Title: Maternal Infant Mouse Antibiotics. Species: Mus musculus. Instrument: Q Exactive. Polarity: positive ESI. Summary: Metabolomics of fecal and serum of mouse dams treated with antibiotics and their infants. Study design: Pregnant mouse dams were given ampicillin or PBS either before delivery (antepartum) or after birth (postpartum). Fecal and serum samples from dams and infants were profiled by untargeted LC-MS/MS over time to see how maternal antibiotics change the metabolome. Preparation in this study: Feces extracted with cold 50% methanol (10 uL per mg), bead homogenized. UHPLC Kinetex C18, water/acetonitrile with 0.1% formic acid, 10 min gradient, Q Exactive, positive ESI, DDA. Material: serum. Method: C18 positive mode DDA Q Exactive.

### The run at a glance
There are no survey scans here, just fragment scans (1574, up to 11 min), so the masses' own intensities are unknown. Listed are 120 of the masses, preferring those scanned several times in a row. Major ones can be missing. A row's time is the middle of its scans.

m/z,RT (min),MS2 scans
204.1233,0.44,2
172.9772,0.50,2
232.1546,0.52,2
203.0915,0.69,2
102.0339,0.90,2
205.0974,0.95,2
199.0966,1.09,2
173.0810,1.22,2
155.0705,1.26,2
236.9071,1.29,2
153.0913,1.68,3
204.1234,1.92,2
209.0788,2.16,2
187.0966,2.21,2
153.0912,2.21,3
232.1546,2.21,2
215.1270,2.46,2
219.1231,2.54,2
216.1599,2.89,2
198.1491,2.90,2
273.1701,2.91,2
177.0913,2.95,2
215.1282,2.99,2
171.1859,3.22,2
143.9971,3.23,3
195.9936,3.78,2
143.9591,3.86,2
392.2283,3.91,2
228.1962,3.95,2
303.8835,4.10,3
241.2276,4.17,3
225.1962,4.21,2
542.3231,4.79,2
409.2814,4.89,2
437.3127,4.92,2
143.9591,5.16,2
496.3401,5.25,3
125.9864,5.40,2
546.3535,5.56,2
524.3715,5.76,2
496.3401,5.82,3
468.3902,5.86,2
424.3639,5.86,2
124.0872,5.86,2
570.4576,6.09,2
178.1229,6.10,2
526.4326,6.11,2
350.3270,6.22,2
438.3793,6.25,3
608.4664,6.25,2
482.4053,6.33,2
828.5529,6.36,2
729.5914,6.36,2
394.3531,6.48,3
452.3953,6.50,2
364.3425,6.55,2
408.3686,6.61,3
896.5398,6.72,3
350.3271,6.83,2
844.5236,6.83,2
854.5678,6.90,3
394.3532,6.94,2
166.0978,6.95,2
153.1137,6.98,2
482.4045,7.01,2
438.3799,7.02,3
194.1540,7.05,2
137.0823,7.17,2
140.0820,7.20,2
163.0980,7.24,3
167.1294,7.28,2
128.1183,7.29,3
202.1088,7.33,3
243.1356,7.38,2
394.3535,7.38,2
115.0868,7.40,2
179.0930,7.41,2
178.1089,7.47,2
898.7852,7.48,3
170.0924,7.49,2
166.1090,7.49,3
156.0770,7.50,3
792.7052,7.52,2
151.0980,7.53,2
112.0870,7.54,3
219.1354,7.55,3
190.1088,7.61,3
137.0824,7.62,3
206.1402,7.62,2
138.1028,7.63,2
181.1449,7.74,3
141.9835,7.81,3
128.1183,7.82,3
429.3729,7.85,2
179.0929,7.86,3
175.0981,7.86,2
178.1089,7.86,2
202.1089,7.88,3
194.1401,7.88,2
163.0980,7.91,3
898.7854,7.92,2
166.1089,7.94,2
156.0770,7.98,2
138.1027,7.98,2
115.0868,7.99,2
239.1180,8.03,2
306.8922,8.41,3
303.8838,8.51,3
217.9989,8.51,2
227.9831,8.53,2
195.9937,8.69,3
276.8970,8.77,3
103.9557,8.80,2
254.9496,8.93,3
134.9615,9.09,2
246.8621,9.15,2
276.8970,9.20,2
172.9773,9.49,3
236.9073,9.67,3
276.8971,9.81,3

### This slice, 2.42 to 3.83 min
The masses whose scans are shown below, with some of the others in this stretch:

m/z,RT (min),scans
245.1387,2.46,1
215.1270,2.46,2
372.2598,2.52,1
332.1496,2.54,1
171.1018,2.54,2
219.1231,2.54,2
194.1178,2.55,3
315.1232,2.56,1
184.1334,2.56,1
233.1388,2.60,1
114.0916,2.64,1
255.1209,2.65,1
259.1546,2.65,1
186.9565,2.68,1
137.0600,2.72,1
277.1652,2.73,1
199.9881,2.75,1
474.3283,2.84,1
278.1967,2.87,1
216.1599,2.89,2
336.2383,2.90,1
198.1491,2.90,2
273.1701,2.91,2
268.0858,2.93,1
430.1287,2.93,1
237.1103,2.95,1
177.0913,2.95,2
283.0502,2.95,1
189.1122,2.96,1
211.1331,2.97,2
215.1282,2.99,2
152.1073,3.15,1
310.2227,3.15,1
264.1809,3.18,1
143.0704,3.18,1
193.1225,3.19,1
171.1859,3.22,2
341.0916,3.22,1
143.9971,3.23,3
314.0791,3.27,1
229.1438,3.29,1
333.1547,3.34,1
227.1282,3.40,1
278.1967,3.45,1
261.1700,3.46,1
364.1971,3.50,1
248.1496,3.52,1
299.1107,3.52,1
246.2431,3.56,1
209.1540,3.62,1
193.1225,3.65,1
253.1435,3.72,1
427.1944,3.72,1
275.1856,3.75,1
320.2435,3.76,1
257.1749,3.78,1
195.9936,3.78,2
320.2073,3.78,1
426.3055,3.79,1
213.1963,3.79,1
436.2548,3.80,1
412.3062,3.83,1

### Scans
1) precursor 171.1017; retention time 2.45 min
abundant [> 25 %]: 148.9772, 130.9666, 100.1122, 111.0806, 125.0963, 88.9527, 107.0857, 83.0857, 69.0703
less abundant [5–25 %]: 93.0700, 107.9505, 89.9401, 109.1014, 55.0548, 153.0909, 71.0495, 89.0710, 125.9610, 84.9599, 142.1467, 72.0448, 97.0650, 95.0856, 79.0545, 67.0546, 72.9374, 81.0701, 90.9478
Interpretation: Mass differences fit H2O to 153.0909, CH2O2 to 125.0963, C2H4O2 to 111.0806, CH2O2 + H2O to 107.0857. Fragments: 125.0963 C8H13O+, 111.0806 C7H11O+. Ion C9H15O3+, likely [M+H]+ of C9H14O3; structure open. Some main peaks are unassigned, so the spectrum may be mixed.

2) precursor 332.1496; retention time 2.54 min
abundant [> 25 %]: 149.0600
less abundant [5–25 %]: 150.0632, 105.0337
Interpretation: Likely Diethylene glycol dibenzoate, O=C(OCCOCCOC(=O)c1ccccc1)c1ccccc1 or a close isomer (C18H18O5, [M+NH4]+). Likely class: Benzene and substituted derivatives.
Candidates for C18H18O5 [M+NH4]+, with the chance of each:
- Diethylene glycol dibenzoate, O=C(OCCOCCOC(=O)c1ccccc1)c1ccccc1 49%
- not listed 51%

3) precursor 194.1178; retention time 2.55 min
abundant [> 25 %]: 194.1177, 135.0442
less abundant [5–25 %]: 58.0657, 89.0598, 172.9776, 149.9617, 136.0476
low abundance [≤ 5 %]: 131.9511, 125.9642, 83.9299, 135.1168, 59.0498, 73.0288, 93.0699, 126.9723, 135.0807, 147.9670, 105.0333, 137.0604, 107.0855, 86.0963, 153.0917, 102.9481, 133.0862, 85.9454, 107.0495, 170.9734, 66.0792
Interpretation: Mass differences fit C3H9N to 135.0442. Peaks explained: 135.0442 C8H7O2+, 58.0657 C3H8N+. Ion formula probably C11H16NO2+.
Candidates for C11H16NO2 [M]+, with the chance of each:
- (3-carboxyphenyl)methyl-trimethylazanium, C[N+](C)(C)Cc1cccc(C(=O)O)c1 36%
- (4-carboxyphenyl)methyl-trimethylazanium, C[N+](C)(C)Cc1ccc(C(=O)O)cc1 5%
- not listed 59%

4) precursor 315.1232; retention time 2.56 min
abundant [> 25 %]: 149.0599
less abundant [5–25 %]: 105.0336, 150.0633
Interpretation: Assigned product ions: 149.0599 C9H9O2+, 105.0336 C7H5O+. Likely Diethylene glycol dibenzoate, O=C(OCCOCCOC(=O)c1ccccc1)c1ccccc1 (C18H18O5, [M+H]+).
Candidates for C18H18O5 [M+H]+, with the chance of each:
- Diethylene glycol dibenzoate, O=C(OCCOCCOC(=O)c1ccccc1)c1ccccc1 84%
- not listed 16%

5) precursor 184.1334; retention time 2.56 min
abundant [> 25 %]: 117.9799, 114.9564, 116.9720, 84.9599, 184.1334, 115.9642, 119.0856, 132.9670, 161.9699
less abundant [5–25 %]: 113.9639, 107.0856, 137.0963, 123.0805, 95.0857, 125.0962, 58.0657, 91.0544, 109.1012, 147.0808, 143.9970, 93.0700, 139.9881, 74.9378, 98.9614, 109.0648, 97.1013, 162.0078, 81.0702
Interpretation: Mass differences fit C2H5NO2 to 109.1012, C3H9NO2 to 93.0700. Ion formula probably C10H18NO2+. Some main peaks are unassigned, so the spectrum may be mixed.

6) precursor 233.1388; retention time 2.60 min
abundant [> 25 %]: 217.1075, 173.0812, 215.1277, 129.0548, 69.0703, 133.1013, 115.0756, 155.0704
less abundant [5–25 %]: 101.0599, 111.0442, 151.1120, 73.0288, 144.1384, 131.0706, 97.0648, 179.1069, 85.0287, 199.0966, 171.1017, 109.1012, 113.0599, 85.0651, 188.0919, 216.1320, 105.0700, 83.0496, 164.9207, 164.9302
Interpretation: Ion C11H21O5+, likely [M+H]+ of C11H20O5; structure open.
Candidates for C11H20O5 [M+H]+, with the chance of each:
- neopentyl glycol adipate, CC(C)(CO)COC(=O)CCCCC(=O)O 18%
- 2-(2-hydroxyethyl)-1,7-dioxaspiro[5.5]undecane-4,5-diol, OCCC1CC(O)C(O)C2(CCCCO2)O1 4%
- 6-(5-hydroxypentoxy)-6-oxohexanoic acid, O=C(O)CCCCC(=O)OCCCCCO 4%
- CC1CCC2(O1)OC(CCO)CC(O)C2O 3%
- not listed 71%

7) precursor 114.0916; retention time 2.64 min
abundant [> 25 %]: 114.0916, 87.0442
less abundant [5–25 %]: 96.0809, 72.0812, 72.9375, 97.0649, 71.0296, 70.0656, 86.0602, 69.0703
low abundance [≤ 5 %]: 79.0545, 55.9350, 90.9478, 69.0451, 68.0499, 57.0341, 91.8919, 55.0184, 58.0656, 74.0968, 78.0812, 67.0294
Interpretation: Mass differences fit H2O to 96.0809, C2H2O to 72.0812. Fragments: 96.0809 C6H10N+, 72.0812 C4H10N+. Ion C6H12NO+, likely [M+H]+ of C6H11NO; structure open.

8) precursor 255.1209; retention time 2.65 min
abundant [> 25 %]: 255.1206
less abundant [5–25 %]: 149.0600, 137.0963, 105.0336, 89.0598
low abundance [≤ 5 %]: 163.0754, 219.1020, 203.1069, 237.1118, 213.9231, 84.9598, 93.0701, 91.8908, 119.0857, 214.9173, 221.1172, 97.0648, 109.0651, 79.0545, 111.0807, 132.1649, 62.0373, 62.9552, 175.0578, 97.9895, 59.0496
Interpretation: Elutes with scan 6, and together they fit one molecule, C11H20O5, as [M+H]+ there and [M+Na]+ here. [M+Na]+ of C11H20O5; a weak lead is 3-hydroxyundecanedioic acid, O=C(O)CCCCCCCC(O)CC(=O)O or something close to it. This ion alone may not settle the call.

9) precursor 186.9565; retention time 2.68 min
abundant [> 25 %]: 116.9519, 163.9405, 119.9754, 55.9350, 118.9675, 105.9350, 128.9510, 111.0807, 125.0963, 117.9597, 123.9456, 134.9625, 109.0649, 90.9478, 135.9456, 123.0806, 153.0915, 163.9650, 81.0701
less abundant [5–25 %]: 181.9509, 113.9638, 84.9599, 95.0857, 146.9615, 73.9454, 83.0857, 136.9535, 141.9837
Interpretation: Likely inorganic or metal-containing ion.

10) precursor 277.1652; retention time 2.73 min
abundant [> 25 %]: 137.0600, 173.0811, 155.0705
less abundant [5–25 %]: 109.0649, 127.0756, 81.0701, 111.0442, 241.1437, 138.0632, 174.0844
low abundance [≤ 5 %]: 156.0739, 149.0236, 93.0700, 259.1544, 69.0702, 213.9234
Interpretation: Ion formula probably C13H25O6+.

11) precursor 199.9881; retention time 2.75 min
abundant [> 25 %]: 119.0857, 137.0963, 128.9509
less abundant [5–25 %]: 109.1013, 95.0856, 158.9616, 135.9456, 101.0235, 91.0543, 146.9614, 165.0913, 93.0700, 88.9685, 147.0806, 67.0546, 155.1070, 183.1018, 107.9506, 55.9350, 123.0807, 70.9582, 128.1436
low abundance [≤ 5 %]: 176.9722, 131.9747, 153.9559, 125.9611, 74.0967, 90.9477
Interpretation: Likely inorganic or metal-containing ion. A better scan would help confirm this.

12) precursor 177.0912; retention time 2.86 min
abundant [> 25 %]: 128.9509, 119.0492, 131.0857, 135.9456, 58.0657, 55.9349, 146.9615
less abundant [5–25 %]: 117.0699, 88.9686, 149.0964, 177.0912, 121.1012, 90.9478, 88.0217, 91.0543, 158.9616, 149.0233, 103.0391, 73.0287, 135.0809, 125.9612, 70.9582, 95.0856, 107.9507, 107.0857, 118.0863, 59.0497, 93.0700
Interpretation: Mass differences fit CO to 149.0964, CH2O2 to 131.0857, C2H4O2 to 117.0699. Composition C11H13O2+; not identified further. A better scan would help confirm this. Some main peaks are unassigned, so the spectrum may be mixed.

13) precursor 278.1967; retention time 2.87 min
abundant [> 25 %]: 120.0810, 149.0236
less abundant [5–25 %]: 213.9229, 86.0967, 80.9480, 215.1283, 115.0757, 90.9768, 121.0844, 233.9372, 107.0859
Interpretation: Composition C13H28NO5+; not identified further. A better scan would help confirm this.

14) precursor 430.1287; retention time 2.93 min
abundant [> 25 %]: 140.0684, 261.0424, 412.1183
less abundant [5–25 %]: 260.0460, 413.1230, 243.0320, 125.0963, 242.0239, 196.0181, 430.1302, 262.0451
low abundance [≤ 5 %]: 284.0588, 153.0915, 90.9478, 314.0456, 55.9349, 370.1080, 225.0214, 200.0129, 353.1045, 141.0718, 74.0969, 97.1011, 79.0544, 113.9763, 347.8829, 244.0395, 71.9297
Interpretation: Best formula C18H16FN7O5 as [M+H]+; not identified further.

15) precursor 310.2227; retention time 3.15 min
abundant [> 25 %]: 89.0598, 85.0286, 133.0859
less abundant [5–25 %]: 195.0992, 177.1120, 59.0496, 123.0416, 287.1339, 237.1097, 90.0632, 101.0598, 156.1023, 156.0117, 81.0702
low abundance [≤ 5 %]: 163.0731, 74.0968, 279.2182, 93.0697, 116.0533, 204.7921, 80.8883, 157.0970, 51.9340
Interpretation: Fragment formulas: 177.1120 C8H17O4+, 133.0859 C6H13O3+, 101.0598 C5H9O2+, 89.0598 C4H9O2+, 85.0286 C4H5O2+, 59.0496 C3H7O+. Composition C14H32NO6+; not identified further. Likely class: Organooxygen compounds.

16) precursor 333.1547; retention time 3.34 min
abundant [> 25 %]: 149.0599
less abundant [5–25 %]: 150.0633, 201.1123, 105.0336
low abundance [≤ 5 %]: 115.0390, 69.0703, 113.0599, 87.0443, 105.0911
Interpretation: Composition C15H25O8+; not identified further. This ion alone may not settle the call.

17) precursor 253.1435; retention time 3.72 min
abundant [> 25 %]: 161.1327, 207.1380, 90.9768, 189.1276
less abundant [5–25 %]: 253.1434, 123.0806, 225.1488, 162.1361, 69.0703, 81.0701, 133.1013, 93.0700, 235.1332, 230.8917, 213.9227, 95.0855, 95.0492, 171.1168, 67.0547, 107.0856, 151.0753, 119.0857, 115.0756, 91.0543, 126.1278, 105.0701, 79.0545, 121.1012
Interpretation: Composition C14H21O4+; not identified further.

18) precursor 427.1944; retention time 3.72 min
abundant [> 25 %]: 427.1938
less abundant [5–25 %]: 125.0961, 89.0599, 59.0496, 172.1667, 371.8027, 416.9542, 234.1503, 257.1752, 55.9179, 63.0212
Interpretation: Ion C19H32NaO9+, likely [M+Na]+ of C19H32O9; structure open. This ion alone may not settle the call.

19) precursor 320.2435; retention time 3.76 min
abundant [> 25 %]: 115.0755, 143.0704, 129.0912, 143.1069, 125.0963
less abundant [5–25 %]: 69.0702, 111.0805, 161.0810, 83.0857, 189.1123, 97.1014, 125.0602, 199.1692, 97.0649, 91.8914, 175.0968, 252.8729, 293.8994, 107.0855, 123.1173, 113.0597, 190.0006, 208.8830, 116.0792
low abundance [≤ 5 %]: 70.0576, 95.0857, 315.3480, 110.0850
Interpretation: Ion C16H34NO5+, likely [M+NH4]+ of C16H30O5; structure open.
Candidates for C16H30O5 [M+NH4]+, with the chance of each:
- O=C(O)CCCCCC(=O)OCCCCCCCCCO (in silico) 9%
- 8-(8-hydroxyoctoxy)-8-oxooctanoic acid, O=C(O)CCCCCCC(=O)OCCCCCCCCO 6%
- 8-(8-hydroxyoctanoyloxy)octanoic acid, O=C(O)CCCCCCCOC(=O)CCCCCCCO 4%
- O=C(O)CCCCCCCC(=O)OCCCCCCCO (in silico) 3%
- not listed 78%

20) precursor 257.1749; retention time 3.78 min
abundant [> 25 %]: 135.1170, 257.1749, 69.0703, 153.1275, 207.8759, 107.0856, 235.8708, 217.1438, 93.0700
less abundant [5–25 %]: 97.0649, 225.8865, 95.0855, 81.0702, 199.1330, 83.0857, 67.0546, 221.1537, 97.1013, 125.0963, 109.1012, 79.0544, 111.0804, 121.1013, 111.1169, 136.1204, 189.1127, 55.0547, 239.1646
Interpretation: Composition C14H25O4+; not identified further.

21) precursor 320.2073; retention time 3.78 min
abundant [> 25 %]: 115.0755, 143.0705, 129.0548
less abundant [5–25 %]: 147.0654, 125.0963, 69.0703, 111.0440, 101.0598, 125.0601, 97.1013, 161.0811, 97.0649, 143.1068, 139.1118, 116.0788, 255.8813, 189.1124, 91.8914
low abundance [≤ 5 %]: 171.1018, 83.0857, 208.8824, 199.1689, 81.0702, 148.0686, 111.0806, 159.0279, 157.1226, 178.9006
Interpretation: Ion C15H30NO6+, likely [M+NH4]+ of C15H26O6; structure open.

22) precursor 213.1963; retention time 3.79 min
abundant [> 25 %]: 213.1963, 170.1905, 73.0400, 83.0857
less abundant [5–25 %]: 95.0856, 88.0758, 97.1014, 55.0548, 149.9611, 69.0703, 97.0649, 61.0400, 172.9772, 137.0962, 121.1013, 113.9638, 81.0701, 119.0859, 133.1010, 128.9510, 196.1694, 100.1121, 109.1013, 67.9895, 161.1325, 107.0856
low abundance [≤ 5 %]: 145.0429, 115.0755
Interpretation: Ion C12H25N2O+, likely [M+H]+ of C12H24N2O; structure open.
Candidates for C12H24N2O [M+H]+, with the chance of each:
- C=CCCCCCCCCCNC(N)=O (in silico) 12%
- 5-nonyl-4,5-dihydro-1,3-oxazol-2-amine, CCCCCCCCCC1CN=C(N)O1 8%
- not listed 80%

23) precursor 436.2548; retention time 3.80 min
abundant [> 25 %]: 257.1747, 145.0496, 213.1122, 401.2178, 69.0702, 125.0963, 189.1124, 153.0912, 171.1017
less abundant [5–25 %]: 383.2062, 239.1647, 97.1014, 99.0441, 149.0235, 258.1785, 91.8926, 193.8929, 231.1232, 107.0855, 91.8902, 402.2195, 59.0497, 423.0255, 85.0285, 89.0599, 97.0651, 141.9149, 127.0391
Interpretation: Ion C20H38NO9+, likely [M+NH4]+ of C20H34O9; structure open.

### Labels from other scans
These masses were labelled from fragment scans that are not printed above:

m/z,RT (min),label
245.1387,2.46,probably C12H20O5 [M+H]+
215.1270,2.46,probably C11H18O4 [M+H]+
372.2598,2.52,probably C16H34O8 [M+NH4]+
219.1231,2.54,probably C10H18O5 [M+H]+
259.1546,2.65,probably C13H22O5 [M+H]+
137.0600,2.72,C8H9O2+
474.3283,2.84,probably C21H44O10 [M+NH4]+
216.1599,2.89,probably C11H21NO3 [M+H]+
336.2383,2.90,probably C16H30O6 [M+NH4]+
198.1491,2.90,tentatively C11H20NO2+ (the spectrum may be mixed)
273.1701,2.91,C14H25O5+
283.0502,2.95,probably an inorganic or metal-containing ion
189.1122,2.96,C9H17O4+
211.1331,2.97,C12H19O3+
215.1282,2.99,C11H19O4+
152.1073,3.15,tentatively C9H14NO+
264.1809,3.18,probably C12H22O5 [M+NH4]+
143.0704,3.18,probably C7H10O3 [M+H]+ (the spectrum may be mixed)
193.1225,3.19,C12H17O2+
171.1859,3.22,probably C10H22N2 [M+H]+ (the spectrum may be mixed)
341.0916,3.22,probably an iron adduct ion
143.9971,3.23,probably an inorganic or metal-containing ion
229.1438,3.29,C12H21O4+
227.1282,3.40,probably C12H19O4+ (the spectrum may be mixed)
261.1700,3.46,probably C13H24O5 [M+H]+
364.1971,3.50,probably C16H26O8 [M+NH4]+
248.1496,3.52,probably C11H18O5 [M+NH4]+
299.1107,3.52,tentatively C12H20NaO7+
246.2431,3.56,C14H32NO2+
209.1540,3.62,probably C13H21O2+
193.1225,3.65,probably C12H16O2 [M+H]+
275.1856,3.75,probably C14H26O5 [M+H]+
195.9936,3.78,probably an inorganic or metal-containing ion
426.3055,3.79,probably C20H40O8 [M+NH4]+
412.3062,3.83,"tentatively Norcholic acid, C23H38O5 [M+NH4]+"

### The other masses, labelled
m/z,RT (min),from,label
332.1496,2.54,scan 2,"likely Diethylene glycol dibenzoate or an isomer, C18H18O5 [M+NH4]+, usually a lab contaminant"
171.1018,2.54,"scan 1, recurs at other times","probably C9H14O3 [M+H]+ (the spectrum may be mixed) (perhaps background, or a peak's tail)"
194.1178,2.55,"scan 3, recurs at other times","tentatively C11H16NO2+ (perhaps background, or a peak's tail)"
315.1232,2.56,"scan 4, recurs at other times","likely Diethylene glycol dibenzoate, C18H18O5 [M+H]+, usually a lab contaminant (perhaps background, or a peak's tail)"
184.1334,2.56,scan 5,tentatively C10H18NO2+ (the spectrum may be mixed)
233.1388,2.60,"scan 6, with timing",probably [M+H]+ of the molecule that gives 255.1209 (tentatively 3-hydroxyundecanedioic acid or an isomer)
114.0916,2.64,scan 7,probably C6H11NO [M+H]+
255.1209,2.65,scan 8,"tentatively 3-hydroxyundecanedioic acid or an isomer, C11H20O5 [M+Na]+"
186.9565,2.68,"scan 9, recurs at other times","probably an inorganic or metal-containing ion (perhaps background, or a peak's tail)"
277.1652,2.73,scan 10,tentatively C13H25O6+
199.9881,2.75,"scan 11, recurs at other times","probably an inorganic or metal-containing ion (perhaps background, or a peak's tail)"
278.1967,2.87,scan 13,probably C13H28NO5+
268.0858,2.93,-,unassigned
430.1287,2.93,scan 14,probably C18H16FN7O5 [M+H]+
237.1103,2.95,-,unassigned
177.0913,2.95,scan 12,probably C11H13O2+ (the spectrum may be mixed)
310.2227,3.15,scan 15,C14H32NO6+
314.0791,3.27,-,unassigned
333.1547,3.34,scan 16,probably C15H25O8+
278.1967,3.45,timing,probably [M+NH4]+ of the molecule that gives 261.1700 (C13H24O5)
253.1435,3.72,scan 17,C14H21O4+
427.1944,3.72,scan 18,probably C19H32O9 [M+Na]+
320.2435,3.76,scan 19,probably C16H30O5 [M+NH4]+
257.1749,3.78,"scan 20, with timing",probably [M+H-H2O]+ of the molecule that gives 275.1856 (C14H26O5)
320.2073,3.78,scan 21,probably C15H26O6 [M+NH4]+
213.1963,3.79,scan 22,probably C12H24N2O [M+H]+
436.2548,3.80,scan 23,probably C20H34O9 [M+NH4]+

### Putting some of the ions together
- At 2.65 min, 2 masses probably come from one molecule, tentatively 3-hydroxyundecanedioic acid or an isomer (C11H20O5): 255.1209 [M+Na]+ and 233.1388 [M+H]+.
- At 3.46 min, 2 masses probably come from one molecule, C13H24O5: 261.1700 [M+H]+ and 278.1967 [M+NH4]+.
- At 3.75 min, 2 masses probably come from one molecule, C14H26O5: 275.1856 [M+H]+ and 257.1749 [M+H-H2O]+.